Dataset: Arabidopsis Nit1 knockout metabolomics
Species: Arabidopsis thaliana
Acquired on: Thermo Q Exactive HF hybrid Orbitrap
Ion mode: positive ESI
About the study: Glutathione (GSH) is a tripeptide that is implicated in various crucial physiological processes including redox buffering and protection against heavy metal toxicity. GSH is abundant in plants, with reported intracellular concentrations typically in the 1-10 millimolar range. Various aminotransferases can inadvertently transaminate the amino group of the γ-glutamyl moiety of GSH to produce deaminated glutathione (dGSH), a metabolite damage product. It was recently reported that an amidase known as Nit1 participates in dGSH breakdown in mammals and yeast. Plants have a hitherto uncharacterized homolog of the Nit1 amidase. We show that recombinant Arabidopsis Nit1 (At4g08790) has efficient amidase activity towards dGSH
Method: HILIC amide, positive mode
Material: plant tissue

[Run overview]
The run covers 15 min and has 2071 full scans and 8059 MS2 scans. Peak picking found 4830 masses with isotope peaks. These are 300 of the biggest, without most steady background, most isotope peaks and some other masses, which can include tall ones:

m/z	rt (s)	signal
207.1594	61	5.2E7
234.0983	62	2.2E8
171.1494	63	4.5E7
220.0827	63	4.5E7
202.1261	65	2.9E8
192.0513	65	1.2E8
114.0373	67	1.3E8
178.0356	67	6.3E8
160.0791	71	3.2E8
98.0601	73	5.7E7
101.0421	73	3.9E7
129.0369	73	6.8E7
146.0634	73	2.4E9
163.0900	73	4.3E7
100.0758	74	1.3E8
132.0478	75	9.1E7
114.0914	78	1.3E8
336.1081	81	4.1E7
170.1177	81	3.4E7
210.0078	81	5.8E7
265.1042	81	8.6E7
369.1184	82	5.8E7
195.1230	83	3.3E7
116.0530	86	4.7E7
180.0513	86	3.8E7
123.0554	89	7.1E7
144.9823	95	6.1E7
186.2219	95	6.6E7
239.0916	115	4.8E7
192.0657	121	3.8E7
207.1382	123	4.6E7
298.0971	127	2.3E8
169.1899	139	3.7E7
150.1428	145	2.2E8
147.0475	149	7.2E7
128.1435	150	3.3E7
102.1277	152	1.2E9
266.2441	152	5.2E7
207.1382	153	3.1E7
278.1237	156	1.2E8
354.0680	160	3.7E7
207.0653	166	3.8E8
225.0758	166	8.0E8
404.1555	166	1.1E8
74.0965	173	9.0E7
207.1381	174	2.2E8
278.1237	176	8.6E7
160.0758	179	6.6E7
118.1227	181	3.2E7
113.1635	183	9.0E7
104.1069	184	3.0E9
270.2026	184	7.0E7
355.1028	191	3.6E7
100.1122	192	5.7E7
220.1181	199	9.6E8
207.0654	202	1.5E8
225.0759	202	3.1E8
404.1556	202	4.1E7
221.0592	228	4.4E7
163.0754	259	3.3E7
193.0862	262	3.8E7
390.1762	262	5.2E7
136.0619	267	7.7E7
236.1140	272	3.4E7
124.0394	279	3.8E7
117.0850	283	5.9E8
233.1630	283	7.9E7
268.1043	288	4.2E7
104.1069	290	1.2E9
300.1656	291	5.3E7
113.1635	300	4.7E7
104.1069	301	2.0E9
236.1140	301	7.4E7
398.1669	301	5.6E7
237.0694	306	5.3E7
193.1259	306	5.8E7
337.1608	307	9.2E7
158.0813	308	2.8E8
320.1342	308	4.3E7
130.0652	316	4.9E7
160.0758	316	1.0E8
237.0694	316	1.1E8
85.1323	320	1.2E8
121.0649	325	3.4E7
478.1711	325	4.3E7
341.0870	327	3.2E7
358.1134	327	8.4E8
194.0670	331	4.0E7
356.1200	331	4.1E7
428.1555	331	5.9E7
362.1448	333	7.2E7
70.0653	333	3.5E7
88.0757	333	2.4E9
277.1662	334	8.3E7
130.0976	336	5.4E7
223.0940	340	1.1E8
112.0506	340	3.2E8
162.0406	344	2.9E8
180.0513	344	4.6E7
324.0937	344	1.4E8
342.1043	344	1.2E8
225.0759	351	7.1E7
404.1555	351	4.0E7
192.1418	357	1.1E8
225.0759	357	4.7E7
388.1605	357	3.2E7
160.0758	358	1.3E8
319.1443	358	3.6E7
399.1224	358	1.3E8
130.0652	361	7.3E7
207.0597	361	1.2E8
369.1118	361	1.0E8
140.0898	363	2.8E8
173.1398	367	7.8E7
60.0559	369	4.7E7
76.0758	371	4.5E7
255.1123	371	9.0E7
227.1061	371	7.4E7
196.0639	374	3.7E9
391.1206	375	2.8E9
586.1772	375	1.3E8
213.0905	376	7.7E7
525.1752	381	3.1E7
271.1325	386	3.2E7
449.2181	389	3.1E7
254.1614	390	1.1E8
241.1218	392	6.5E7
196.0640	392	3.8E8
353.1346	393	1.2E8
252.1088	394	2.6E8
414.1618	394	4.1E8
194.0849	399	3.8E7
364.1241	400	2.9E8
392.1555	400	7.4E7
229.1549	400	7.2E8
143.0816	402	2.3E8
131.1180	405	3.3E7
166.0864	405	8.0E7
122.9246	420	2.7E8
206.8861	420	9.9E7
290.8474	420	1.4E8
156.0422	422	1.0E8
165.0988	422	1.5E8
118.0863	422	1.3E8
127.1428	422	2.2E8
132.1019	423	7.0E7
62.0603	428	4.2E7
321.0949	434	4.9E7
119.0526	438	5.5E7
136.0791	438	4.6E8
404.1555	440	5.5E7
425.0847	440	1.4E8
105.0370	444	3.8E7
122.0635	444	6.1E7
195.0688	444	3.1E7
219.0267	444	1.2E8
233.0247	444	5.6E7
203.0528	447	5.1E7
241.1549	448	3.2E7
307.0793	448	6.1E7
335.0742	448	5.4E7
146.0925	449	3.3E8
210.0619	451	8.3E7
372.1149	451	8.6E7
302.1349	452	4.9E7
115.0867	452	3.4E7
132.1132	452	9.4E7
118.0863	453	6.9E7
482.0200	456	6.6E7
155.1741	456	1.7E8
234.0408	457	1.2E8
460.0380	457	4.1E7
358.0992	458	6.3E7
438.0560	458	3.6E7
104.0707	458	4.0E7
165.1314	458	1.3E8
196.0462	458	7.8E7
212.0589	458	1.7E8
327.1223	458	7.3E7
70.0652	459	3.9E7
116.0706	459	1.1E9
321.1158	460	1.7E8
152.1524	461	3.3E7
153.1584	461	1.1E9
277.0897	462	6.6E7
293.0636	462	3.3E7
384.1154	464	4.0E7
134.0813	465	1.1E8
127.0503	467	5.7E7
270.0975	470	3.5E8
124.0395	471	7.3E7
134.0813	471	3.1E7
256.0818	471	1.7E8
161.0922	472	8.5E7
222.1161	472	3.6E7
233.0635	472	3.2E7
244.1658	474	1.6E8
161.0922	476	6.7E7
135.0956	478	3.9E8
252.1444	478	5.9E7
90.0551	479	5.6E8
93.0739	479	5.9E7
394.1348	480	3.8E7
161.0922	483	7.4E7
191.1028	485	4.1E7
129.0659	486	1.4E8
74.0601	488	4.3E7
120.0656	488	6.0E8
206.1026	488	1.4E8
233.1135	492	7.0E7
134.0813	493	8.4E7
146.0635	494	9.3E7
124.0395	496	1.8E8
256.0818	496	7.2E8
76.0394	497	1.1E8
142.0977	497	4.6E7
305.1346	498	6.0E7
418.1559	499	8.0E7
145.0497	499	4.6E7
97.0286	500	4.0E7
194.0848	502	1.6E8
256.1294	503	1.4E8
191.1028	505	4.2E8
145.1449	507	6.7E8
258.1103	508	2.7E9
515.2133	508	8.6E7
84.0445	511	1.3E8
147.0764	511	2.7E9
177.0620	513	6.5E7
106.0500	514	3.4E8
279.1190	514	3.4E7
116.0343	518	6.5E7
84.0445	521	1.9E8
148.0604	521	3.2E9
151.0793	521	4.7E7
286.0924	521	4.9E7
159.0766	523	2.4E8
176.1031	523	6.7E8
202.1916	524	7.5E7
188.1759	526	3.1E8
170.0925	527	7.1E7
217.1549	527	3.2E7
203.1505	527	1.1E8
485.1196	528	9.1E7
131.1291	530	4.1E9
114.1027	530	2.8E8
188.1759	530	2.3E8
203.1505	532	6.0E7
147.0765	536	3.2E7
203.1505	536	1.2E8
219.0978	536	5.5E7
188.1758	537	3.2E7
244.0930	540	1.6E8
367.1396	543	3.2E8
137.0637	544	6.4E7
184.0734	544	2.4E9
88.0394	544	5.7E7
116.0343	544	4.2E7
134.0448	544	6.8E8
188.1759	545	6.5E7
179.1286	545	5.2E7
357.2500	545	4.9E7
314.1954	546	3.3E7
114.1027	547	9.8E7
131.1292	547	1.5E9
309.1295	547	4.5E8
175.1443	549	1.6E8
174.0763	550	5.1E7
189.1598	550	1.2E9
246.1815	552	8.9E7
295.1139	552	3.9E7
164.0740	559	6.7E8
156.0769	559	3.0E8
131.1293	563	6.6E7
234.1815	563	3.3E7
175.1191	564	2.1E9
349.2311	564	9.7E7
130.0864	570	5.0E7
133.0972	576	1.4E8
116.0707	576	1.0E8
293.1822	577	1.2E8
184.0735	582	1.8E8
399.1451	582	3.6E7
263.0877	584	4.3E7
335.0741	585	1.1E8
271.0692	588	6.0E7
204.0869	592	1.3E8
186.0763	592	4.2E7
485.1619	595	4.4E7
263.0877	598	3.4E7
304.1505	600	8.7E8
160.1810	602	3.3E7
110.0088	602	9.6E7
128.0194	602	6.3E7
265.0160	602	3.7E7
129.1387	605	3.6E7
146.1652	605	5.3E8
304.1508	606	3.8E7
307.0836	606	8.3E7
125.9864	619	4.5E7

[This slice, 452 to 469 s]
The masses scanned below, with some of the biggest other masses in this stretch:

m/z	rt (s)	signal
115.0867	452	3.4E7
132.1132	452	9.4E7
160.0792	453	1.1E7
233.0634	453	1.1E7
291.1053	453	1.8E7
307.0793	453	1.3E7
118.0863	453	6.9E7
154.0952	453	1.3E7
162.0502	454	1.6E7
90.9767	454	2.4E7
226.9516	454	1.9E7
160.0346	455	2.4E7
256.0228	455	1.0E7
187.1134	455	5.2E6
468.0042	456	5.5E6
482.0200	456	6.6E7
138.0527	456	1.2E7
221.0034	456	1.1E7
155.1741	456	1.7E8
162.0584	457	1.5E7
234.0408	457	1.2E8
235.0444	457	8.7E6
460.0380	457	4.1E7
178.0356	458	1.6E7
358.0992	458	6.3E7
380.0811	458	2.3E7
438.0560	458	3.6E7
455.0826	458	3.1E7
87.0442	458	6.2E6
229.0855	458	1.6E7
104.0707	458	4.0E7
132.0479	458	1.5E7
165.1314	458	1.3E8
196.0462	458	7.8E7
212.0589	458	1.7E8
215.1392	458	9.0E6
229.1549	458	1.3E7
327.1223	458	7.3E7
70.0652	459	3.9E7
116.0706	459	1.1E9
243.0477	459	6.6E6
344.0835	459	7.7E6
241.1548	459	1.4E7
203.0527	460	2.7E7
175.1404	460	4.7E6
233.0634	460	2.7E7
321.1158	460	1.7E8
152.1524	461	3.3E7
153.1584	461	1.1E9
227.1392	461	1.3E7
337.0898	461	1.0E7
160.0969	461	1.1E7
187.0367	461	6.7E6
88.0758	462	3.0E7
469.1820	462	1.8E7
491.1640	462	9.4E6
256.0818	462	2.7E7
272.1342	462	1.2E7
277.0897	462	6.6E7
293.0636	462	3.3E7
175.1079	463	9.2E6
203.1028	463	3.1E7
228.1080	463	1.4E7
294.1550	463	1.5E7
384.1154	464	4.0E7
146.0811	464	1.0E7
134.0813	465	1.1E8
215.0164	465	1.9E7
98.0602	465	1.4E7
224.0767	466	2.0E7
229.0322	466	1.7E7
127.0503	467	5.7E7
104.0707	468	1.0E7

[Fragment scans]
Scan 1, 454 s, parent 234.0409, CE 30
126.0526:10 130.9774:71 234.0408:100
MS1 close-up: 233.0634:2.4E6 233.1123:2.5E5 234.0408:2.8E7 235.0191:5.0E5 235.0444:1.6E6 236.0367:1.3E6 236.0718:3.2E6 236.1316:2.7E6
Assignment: Tentative composition C6H13NNaO5S+. Estimated probability 0.65.
Annotated peaks: 234.0408 precursor; 130.9774 C2H4NaO3S+ loss of C4H9NO2; 126.0526 C4H9NNaO2+ loss of C2H4O3S
Chance of each structure for C6H13NO5S [M+Na]+: C[N+](C)(CCS(=O)(=O)O)CC(=O)[O-] (in silico) 0.15; other 0.85

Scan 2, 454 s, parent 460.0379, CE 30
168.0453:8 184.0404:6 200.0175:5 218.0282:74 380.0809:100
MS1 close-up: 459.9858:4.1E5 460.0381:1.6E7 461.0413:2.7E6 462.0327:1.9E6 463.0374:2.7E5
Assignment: [M+Na]+ of C12H23NO10S3, probably Glucoraphanin, C[S+]([O-])CCCCC(=NOS(=O)(=O)O)SC1OC(CO)C(O)C(O)C1O. Estimated probability 0.82. Likely class: Organooxygen compounds.
Annotated peaks: 380.0809 C12H23NNaO7S2+ loss of SO3
Chance of each structure for C12H23NO10S3 [M+Na]+: Glucoraphanin, C[S+]([O-])CCCCC(=NOS(=O)(=O)O)SC1OC(CO)C(O)C(O)C1O 0.82; other 0.18

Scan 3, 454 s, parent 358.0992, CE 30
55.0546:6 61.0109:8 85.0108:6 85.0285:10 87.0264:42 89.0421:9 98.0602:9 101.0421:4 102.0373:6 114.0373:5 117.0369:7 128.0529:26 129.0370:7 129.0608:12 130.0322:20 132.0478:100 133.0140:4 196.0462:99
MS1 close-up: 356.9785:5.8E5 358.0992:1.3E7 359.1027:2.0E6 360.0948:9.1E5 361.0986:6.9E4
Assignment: [M+H]+ of C12H23NO7S2; a weak lead is CS(=O)CCCCC(=NO)SC1OC(CO)C(O)C(O)C1O or something close to it. Estimated probability 0.54.
Annotated peaks: 196.0462 C6H14NO2S2+ loss of C6H10O5; 132.0478 C5H10NOS+; 130.0322 C5H8NOS+; 129.0370 C6H9OS+; 128.0529 C6H10NS+; 117.0369 C5H9OS+; 114.0373 C5H8NS+; 102.0373 C4H8NS+; 101.0421 C5H9S+; 98.0602 C5H8NO+; 89.0421 C4H9S+; 87.0264 C4H7S+; 85.0285 C4H5O2+; 85.0108 C4H5S+; 61.0109 C2H5S+; 55.0546 C4H7+
Chance of each structure for C12H23NO7S2 [M+H]+: CS(=O)CCCCC(=NO)SC1OC(CO)C(O)C(O)C1O 0.40; other 0.60

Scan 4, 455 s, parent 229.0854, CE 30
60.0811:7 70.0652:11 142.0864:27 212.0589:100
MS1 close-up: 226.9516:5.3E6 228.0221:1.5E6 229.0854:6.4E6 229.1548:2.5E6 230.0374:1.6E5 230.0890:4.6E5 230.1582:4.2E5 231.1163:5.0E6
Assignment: Comes out with scan 1, and the two masses fit one molecule, C6H13NO5S, as [M+Na]+ there and [M+NH4]+ here. Going by this scan only: Losses from the precursor: NH3 to 212.0589. By mass alone: 70.0652 C4H8N+, 60.0811 C3H10N+. Tentative formulas, best first: C6H17N2O5S+, score 0.40; C8H14N4O2P+, score 0.28. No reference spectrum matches.

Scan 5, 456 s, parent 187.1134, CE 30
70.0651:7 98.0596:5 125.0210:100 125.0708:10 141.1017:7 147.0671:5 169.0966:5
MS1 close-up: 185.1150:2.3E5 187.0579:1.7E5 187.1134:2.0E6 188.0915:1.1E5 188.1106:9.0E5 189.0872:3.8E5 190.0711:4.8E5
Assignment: No confident formula. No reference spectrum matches.

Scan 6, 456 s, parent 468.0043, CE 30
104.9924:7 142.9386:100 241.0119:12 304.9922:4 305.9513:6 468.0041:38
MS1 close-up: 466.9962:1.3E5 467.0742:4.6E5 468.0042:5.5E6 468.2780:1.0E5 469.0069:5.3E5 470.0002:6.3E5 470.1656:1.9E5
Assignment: No confident formula. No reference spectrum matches.

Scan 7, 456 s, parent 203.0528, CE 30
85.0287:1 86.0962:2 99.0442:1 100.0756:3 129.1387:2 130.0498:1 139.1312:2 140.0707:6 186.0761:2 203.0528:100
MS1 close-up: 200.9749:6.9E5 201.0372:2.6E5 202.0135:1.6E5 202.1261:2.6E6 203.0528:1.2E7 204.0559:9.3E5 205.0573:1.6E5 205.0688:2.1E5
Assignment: By mass alone: 130.0498 C5H8NO3+. No confident formula. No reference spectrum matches.

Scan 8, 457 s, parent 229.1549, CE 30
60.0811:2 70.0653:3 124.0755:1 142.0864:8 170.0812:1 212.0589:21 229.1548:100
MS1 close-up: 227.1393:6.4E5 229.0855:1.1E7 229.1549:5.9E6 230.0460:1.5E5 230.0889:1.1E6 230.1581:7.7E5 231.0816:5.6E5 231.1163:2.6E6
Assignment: Tentative composition C11H21N2O3+. The spectrum may be mixed.

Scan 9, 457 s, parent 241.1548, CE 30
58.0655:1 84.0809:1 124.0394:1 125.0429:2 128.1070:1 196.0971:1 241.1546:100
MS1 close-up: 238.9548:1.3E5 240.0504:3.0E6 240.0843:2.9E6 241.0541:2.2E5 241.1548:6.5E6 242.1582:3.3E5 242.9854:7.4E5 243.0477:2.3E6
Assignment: Tentative composition C12H21N2O3+. Estimated probability 0.57.
Annotated peaks: 241.1546 precursor; 196.0971 C10H14NO3+ loss of C2H7N; 128.1070 C7H14NO+ loss of C5H7NO2; 124.0394 C6H6NO2+ loss of C6H15NO; 84.0809 C5H10N+ loss of C7H11NO3; 58.0655 C3H8N+ loss of C9H13NO3

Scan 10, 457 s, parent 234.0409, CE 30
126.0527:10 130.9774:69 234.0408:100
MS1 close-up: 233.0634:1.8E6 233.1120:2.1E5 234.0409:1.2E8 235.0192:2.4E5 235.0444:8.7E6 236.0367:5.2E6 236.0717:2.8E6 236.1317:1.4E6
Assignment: Tentative composition C6H13NNaO5S+. Estimated probability 0.65.
Annotated peaks: 234.0408 precursor; 130.9774 C2H4NaO3S+ loss of C4H9NO2; 126.0527 C4H9NNaO2+ loss of C2H4O3S
Chance of each structure for C6H13NO5S [M+Na]+: C[N+](C)(CCS(=O)(=O)O)CC(=O)[O-] (in silico) 0.15; other 0.85

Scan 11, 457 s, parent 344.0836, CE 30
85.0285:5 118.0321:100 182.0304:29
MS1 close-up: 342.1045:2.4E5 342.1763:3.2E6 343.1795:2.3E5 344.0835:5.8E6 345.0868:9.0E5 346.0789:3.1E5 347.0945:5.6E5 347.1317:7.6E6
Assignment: Tentatively desulfoglucoiberin, C[S+]([O-])CCCC(=NO)SC1OC(CO)C(O)C(O)C1O (C11H21NO7S2, [M+H]+). Estimated probability 0.68. Likely class: Organooxygen compounds.
Annotated peaks: 182.0304 C5H12NO2S2+ loss of C6H10O5; 118.0321 C4H8NOS+; 85.0285 C4H5O2+
Chance of each structure for C11H21NO7S2 [M+H]+: desulfoglucoiberin, C[S+]([O-])CCCC(=NO)SC1OC(CO)C(O)C(O)C1O 0.68; other 0.32

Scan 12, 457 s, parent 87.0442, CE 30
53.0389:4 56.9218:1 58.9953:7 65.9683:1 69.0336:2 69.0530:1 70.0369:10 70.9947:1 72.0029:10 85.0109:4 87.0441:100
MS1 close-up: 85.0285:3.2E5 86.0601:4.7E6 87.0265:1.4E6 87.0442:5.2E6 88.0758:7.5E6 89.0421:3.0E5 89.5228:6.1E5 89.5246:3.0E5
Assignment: Ion C4H7O2+, likely [M+H]+ of C4H6O2; structure open.

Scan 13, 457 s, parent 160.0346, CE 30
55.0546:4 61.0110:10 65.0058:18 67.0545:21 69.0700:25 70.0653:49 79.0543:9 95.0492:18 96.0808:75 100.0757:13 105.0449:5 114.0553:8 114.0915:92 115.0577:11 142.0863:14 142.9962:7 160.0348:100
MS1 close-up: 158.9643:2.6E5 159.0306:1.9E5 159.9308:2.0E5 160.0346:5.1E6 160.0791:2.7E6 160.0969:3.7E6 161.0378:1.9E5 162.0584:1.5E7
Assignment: No confident formula. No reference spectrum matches. The spectrum may be mixed.

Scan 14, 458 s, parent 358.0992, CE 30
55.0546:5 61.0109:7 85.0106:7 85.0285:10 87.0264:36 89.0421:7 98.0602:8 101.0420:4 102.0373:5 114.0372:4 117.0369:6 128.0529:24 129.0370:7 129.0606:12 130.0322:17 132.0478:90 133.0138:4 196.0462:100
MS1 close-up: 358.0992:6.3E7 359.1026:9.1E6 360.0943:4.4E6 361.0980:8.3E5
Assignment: [M+H]+ of C12H23NO7S2; a weak lead is CS(=O)CCCCC(=NO)SC1OC(CO)C(O)C(O)C1O or something close to it. Estimated probability 0.54.
Annotated peaks: 196.0462 C6H14NO2S2+ loss of C6H10O5; 132.0478 C5H10NOS+; 130.0322 C5H8NOS+; 129.0370 C6H9OS+; 128.0529 C6H10NS+; 117.0369 C5H9OS+; 114.0372 C5H8NS+; 102.0373 C4H8NS+; 101.0420 C5H9S+; 98.0602 C5H8NO+; 89.0421 C4H9S+; 87.0264 C4H7S+; 85.0285 C4H5O2+; 85.0106 C4H5S+; 61.0109 C2H5S+; 55.0546 C4H7+
Chance of each structure for C12H23NO7S2 [M+H]+: CS(=O)CCCCC(=NO)SC1OC(CO)C(O)C(O)C1O 0.40; other 0.60

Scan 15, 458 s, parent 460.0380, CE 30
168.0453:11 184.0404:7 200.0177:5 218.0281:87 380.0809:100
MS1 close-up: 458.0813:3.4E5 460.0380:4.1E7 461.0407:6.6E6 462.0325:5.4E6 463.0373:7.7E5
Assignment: [M+Na]+ of C12H23NO10S3, probably Glucoraphanin, C[S+]([O-])CCCCC(=NOS(=O)(=O)O)SC1OC(CO)C(O)C(O)C1O. Estimated probability 0.82. Likely class: Organooxygen compounds.
Annotated peaks: 380.0809 C12H23NNaO7S2+ loss of SO3; 200.0177 C6H11NNaOS2+
Chance of each structure for C12H23NO10S3 [M+Na]+: Glucoraphanin, C[S+]([O-])CCCCC(=NOS(=O)(=O)O)SC1OC(CO)C(O)C(O)C1O 0.82; other 0.18

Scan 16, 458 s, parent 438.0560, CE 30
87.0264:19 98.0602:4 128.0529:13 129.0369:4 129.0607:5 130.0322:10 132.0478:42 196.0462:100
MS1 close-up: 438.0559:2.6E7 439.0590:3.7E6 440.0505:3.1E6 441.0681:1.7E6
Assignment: Elutes with scan 2, and together they fit one molecule, C12H23NO10S3, as [M+Na]+ there and [M+H]+ here. Glucoraphanin, C12H23NO10S3, [M+H]+, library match (level 2). SMILES CS(=O)CCCCC(=NOS(=O)(=O)O)SC1OC(CO)C(O)C(O)C1O. Class: Organooxygen compounds.
Annotated peaks: 132.0478 C5H10NOS+; 130.0322 C5H8NOS+; 129.0369 C6H9OS+; 128.0529 C6H10NS+; 98.0602 C5H8NO+; 87.0264 C4H7S+

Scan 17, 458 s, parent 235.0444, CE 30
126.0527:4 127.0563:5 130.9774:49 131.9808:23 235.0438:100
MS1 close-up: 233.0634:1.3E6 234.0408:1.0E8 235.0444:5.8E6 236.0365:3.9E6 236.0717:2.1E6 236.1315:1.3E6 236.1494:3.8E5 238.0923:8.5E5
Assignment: Likely inorganic or metal-containing ion. Estimated probability 0.80.

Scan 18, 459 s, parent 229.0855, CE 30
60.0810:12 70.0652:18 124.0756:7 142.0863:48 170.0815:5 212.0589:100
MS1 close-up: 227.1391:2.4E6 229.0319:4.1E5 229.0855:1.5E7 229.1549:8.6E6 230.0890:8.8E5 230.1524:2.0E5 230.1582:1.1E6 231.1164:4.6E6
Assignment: Comes out with scan 1, and the two masses fit one molecule, C6H13NO5S, as [M+Na]+ there and [M+NH4]+ here. From this scan alone: Losses from the precursor: NH3 to 212.0589. By mass alone: 124.0756 C7H10NO+, 70.0652 C4H8N+, 60.0810 C3H10N+. Tentative formulas, best first: C8H14N4O2P+, score 0.11. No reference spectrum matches.

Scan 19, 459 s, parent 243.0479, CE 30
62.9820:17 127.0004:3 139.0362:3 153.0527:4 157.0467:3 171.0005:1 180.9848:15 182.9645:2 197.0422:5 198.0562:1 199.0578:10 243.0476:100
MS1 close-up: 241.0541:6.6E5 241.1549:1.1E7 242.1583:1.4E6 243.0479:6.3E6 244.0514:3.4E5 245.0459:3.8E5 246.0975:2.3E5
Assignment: Ion C8H12NaO7+, likely [M+Na]+ of C8H12O7; structure open.

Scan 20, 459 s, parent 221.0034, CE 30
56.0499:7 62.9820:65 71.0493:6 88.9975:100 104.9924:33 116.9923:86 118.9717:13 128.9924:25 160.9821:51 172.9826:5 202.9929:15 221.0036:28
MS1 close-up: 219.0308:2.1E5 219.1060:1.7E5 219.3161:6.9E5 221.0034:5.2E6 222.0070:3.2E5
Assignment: Losses from the precursor: H2O to 202.9929, C2H4O2 to 160.9821. No confident formula. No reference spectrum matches.

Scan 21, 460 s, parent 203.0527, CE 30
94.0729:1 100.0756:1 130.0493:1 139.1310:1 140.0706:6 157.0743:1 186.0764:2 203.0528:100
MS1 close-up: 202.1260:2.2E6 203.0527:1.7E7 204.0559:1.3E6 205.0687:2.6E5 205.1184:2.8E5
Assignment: Tentative composition C6H12NaO6+. This scan alone may not settle the call.

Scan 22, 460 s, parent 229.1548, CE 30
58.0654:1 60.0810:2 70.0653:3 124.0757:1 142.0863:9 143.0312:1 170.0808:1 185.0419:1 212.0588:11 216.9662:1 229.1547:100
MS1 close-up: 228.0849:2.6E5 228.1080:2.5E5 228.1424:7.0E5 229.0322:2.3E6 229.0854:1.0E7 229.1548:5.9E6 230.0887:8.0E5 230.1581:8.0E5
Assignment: Tentative composition C11H21N2O3+. Estimated probability 0.88. Likely class: Carboxylic acids and derivatives. The spectrum may be mixed.
Annotated peaks: 229.1547 precursor; 170.0808 C8H12NO3+ loss of C3H9N; 142.0863 C7H12NO2+ loss of C4H9NO; 124.0757 C7H10NO+ loss of C4H11NO2; 70.0653 C4H8N+ loss of C7H13NO3; 60.0810 C3H10N+ loss of C8H11NO3; 58.0654 C3H8N+ loss of C8H13NO3
Chance of each structure for C11H20N2O3 [M]+: Tmap, CC(C(=O)N1CCCC1C(=O)[O-])[N+](C)(C)C 0.10; other 0.90

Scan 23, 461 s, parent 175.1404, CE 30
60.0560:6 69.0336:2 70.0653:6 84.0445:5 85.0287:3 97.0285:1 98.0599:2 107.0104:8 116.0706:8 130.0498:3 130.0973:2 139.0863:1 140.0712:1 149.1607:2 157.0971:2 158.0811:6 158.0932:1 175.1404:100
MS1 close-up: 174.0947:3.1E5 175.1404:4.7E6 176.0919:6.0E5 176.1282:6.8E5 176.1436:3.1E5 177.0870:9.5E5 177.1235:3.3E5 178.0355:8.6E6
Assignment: No confident formula. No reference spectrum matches.

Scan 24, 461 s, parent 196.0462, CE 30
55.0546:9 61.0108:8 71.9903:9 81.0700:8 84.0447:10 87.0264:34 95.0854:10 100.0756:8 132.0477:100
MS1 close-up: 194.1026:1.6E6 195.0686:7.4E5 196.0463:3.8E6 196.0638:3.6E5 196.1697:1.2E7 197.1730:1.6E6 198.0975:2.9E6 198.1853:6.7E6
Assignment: Comes out with scan 3, which has this ion among its fragments, so it may be a piece formed before the scan. From this scan alone: Tentative composition C6H14NO2S2+. Estimated probability 0.57. The spectrum may be mixed.
Annotated peaks: 132.0477 C5H10NOS+ loss of CH4OS; 100.0756 C5H10NO+ loss of CH4OS2; 87.0264 C4H7S+ loss of C2H7NO2S; 84.0447 C4H6NO+; 81.0700 C6H9+; 71.9903 C2H2NS+; 61.0108 C2H5S+ loss of C4H9NO2S; 55.0546 C4H7+ loss of C2H7NO2S2

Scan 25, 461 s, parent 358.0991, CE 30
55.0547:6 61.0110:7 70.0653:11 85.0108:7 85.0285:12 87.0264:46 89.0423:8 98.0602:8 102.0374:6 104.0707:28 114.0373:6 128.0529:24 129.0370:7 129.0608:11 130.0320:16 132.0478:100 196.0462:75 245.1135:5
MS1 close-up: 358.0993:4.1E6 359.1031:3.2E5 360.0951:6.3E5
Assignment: [M+H]+ of C12H23NO7S2; a weak lead is CS(=O)CCCCC(=NO)SC1OC(CO)C(O)C(O)C1O or something close to it. Estimated probability 0.53. Likely class: Organooxygen compounds.
Annotated peaks: 196.0462 C6H14NO2S2+ loss of C6H10O5; 132.0478 C5H10NOS+; 130.0320 C5H8NOS+; 129.0370 C6H9OS+; 128.0529 C6H10NS+; 114.0373 C5H8NS+; 104.0707 C4H10NO2+; 102.0374 C4H8NS+; 98.0602 C5H8NO+; 89.0423 C4H9S+; 87.0264 C4H7S+; 85.0285 C4H5O2+; 85.0108 C4H5S+; 70.0653 C4H8N+; 61.0110 C2H5S+; 55.0547 C4H7+
Chance of each structure for C12H23NO7S2 [M+H]+: CS(=O)CCCCC(=NO)SC1OC(CO)C(O)C(O)C1O 0.40; other 0.60

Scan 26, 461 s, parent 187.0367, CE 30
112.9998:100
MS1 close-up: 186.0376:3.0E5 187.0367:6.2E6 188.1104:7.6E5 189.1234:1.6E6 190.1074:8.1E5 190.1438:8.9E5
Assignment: Tentative composition C4H12O6P+. Estimated probability 0.60.
Annotated peaks: 112.9998 CH6O4P+ loss of C3H6O2
Chance of each structure for C4H11O6P [M+H]+: 2,3-dihydroxypropyl methyl hydrogen phosphate, COP(=O)(O)OCC(O)CO 0.18; other 0.82

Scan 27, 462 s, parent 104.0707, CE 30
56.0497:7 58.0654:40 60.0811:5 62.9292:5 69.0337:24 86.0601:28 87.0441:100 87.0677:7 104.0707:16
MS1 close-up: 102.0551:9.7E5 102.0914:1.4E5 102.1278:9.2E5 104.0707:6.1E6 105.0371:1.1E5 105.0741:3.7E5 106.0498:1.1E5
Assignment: Comes out with scan 25, which has this ion among its fragments, so it may be a piece broken off in the ion source. From this scan alone: [M+H]+ of gamma-Aminobutyric acid (C4H9NO2); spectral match. NCCCC(=O)O Could also be 3-aminoisobutanoic acid (CC(CN)C(=O)O).
Annotated peaks: 104.0707 precursor; 87.0441 C4H7O2+ loss of NH3; 86.0601 C4H8NO+ loss of H2O; 69.0337 C4H5O+ loss of H2O + NH3; 60.0811 C3H10N+ loss of CO2

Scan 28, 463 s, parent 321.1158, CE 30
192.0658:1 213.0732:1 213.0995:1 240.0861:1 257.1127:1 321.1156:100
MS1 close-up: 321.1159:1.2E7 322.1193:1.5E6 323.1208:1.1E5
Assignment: The ion is C11H22NaO9+. Another ion of the same compound would help confirm this.

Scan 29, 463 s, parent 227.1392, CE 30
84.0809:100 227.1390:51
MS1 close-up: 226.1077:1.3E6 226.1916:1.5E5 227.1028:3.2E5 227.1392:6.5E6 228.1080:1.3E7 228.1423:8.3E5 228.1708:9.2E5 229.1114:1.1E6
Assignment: Ion C11H19N2O3+, likely [M+H]+ of C11H18N2O3; structure open. Estimated probability 0.92. Likely class: Carboxylic acids and derivatives. This scan alone may not settle the call.
Annotated peaks: 227.1390 precursor; 84.0809 C5H10N+ loss of C6H9NO3
Chance of each structure for C11H18N2O3 [M+H]+: 1-(2-pyrrolidin-1-ylacetyl)pyrrolidine-2-carboxylic acid, O=C(O)C1CCCN1C(=O)CN1CCCC1 0.07; 1-(piperidine-2-carbonyl)pyrrolidine-2-carboxylic acid, O=C(O)C1CCCN1C(=O)C1CCCCN1 0.04; CN1CCCC1C(=O)N1CCCC1C(=O)O (in silico) 0.03; other 0.86

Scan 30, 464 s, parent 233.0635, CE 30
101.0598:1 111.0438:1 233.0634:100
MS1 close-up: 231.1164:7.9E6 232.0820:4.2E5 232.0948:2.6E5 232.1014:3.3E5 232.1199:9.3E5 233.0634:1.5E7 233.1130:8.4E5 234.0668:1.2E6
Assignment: Ion C7H14NaO7+, likely [M+Na]+ of C7H14O7; structure open. Another ion of the same compound would help confirm this. Estimated probability 0.93.
Annotated peaks: 233.0634 precursor; 111.0438 C6H7O2+; 101.0598 C5H9O2+ loss of C2H5NaO5

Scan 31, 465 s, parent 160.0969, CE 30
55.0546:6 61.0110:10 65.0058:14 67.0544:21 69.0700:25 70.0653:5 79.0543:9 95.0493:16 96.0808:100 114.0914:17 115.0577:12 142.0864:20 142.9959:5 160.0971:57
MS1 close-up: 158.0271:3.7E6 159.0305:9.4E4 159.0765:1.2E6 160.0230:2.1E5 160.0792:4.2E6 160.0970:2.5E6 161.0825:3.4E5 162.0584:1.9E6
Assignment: Ion C7H14NO3+, likely [M+H]+ of C7H13NO3; structure open. Estimated probability 0.95. Likely class: Carboxylic acids and derivatives.
Annotated peaks: 160.0971 precursor; 142.0864 C7H12NO2+ loss of H2O; 114.0914 C6H12NO+ loss of CH2O2; 96.0808 C6H10N+ loss of CH2O2 + H2O; 95.0493 C6H7O+; 79.0543 C6H7+; 70.0653 C4H8N+ loss of C3H6O3; 69.0700 C5H9+ loss of C2H5NO3; 67.0544 C5H7+ loss of C2H7NO3; 55.0546 C4H7+ loss of C3H7NO3

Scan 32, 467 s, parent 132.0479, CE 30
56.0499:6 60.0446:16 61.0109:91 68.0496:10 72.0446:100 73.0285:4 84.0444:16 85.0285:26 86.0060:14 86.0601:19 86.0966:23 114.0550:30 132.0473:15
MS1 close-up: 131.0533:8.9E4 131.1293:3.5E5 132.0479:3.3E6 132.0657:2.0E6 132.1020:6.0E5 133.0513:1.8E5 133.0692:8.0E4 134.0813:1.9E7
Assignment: This mass peaks at the same time as that of scan 3, which has this ion among its fragments, so it may be a piece formed before the scan. From this scan alone: Ion C5H10NOS+, likely [M+H]+ of C5H9NOS; structure open. Estimated probability 0.75.
Annotated peaks: 132.0473 precursor; 86.0601 C4H8NO+ loss of CH2S; 86.0060 C3H4NS+ loss of C2H6O; 84.0444 C4H6NO+ loss of CH4S; 72.0446 C3H6NO+ loss of C2H4S; 68.0496 C4H6N+ loss of CH4OS; 61.0109 C2H5S+ loss of C3H5NO; 60.0446 C2H6NO+ loss of C3H4S; 56.0499 C3H6N+ loss of C2H4OS
Chance of each structure for C5H9NOS [M+H]+: N-(2-sulfanylethyl)prop-2-enamide, C=CC(=O)NCCS 0.13; N-(methylsulfanylmethyl)prop-2-enamide, C=CC(=O)NCSC 0.09; other 0.78

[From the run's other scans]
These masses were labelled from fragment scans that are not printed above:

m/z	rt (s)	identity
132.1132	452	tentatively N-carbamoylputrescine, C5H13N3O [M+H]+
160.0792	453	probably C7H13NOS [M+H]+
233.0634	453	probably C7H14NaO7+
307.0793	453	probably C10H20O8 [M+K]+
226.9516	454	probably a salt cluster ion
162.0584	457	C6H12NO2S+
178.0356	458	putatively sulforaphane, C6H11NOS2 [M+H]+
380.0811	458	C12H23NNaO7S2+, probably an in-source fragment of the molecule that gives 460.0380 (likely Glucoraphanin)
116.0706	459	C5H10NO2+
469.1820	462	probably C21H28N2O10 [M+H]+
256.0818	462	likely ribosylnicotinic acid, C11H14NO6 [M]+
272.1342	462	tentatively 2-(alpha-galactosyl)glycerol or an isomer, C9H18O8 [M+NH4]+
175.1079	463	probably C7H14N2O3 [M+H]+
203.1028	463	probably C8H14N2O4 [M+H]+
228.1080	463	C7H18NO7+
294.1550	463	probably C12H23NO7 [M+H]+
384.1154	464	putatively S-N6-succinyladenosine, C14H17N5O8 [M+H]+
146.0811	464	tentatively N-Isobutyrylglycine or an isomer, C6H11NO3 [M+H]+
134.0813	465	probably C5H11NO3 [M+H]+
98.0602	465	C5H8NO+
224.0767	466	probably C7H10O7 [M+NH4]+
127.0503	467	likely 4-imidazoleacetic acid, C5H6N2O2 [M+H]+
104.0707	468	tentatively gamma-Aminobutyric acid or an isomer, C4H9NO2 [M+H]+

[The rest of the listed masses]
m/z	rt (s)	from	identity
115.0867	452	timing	probably [M+H-NH3]+ of the molecule that gives 132.1132 (tentatively N-carbamoylputrescine)
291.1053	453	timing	probably [M+Na]+ of the molecule that gives 307.0793 (C10H20O8)
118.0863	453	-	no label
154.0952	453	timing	probably [M+Na]+ of the molecule that gives 132.1132 (tentatively N-carbamoylputrescine)
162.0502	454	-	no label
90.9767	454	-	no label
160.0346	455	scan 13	no label
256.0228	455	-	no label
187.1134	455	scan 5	no label
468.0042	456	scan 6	no label
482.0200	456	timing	probably [M+2Na-H]+ of the molecule that gives 460.0380 (likely Glucoraphanin)
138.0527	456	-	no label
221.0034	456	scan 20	no label
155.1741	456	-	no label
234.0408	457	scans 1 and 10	tentatively C6H13NNaO5S+, which with 212.0589 and 229.0855 fits [M+Na]+ of C6H13NO5S
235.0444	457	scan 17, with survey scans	probably an isotope peak of 234.0408
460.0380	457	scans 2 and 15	likely Glucoraphanin, C12H23NO10S3 [M+Na]+
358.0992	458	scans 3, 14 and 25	tentatively CS(=O)CCCCC(=NO)SC1OC(CO)C(O)C(O)C1O or an isomer, C12H23NO7S2 [M+H]+
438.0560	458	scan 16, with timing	probably [M+H]+ of the molecule that gives 460.0380 (likely Glucoraphanin)
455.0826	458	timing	probably [M+NH4]+ of the molecule that gives 460.0380 (likely Glucoraphanin)
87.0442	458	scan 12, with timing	probably [M+H-NH3]+ of the molecule that gives 104.0707 (putatively gamma-Aminobutyric acid or an isomer)
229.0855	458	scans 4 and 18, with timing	probably [M+NH4]+ of the molecule that gives 234.0408 (tentatively C6H13NO5S)
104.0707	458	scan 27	putatively gamma-Aminobutyric acid or an isomer, C4H9NO2 [M+H]+
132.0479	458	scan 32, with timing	C5H10NOS+, probably an in-source fragment of the molecule that gives 358.0992 (tentatively CS(=O)CCCCC(=NO)SC1OC(CO)C(O)C(O)C1O or an isomer)
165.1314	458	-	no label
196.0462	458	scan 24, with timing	C6H14NO2S2+, probably an in-source fragment of the molecule that gives 358.0992 (tentatively CS(=O)CCCCC(=NO)SC1OC(CO)C(O)C(O)C1O or an isomer)
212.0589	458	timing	probably [M+H]+ of the molecule that gives 234.0408 (tentatively C6H13NO5S)
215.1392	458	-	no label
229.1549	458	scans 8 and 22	tentatively C11H21N2O3+ (the spectrum may be mixed)
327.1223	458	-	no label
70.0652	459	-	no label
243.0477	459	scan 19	probably C8H12O7 [M+Na]+
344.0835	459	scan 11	tentatively desulfoglucoiberin, C11H21NO7S2 [M+H]+
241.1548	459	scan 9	tentatively C12H21N2O3+
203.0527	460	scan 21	tentatively C6H12NaO6+
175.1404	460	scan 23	no label
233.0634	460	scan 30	probably C7H14O7 [M+Na]+
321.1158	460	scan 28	probably C11H22NaO9+
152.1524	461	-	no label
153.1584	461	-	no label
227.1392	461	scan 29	probably C11H18N2O3 [M+H]+
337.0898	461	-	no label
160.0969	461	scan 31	probably C7H13NO3 [M+H]+
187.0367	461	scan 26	tentatively C4H12O6P+
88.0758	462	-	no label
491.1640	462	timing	probably [M+Na]+ of the molecule that gives 469.1820 (C21H28N2O10)
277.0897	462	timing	probably [M+Na]+ of the molecule that gives 272.1342 (tentatively 2-(alpha-galactosyl)glycerol or an isomer)
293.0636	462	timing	probably [M+K]+ of the molecule that gives 272.1342 (tentatively 2-(alpha-galactosyl)glycerol or an isomer)
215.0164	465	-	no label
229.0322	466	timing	probably [M+Na]+ of the molecule that gives 224.0767 (C7H10O7)

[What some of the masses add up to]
- At 452 s, 3 masses probably come from one molecule, tentatively N-carbamoylputrescine (C5H13N3O): 132.1132 [M+H]+, 154.0952 [M+Na]+ and 115.0867 [M+H-NH3]+.
- At 453 s, 2 masses probably come from one molecule, C10H20O8: 307.0793 [M+K]+ and 291.1053 [M+Na]+.
- At 457 s, 5 masses probably come from one molecule, likely Glucoraphanin (C12H23NO10S3): 460.0380 [M+Na]+, 438.0560 [M+H]+, 455.0826 [M+NH4]+, 482.0200 [M+2Na-H]+ and 380.0811 fragment.
- At 457 s, 3 masses probably come from one molecule, C6H13NO5S: 234.0408 [M+Na]+, 212.0589 [M+H]+ and 229.0855 [M+NH4]+.
- At 458 s, 3 masses probably come from one molecule, tentatively CS(=O)CCCCC(=NO)SC1OC(CO)C(O)C(O)C1O or an isomer (C12H23NO7S2): 358.0992 [M+H]+, 132.0479 fragment and 196.0462 fragment.
- At 458 s, 2 masses probably come from one molecule, putatively gamma-Aminobutyric acid or an isomer (C4H9NO2): 104.0707 [M+H]+ and 87.0442 [M+H-NH3]+.
- At 462 s, 2 masses probably come from one molecule, C21H28N2O10: 469.1820 [M+H]+ and 491.1640 [M+Na]+.
- At 462 s, 3 masses probably come from one molecule, tentatively 2-(alpha-galactosyl)glycerol or an isomer (C9H18O8): 272.1342 [M+NH4]+, 277.0897 [M+Na]+ and 293.0636 [M+K]+.
- At 466 s, 2 masses probably come from one molecule, C7H10O7: 224.0767 [M+NH4]+ and 229.0322 [M+Na]+.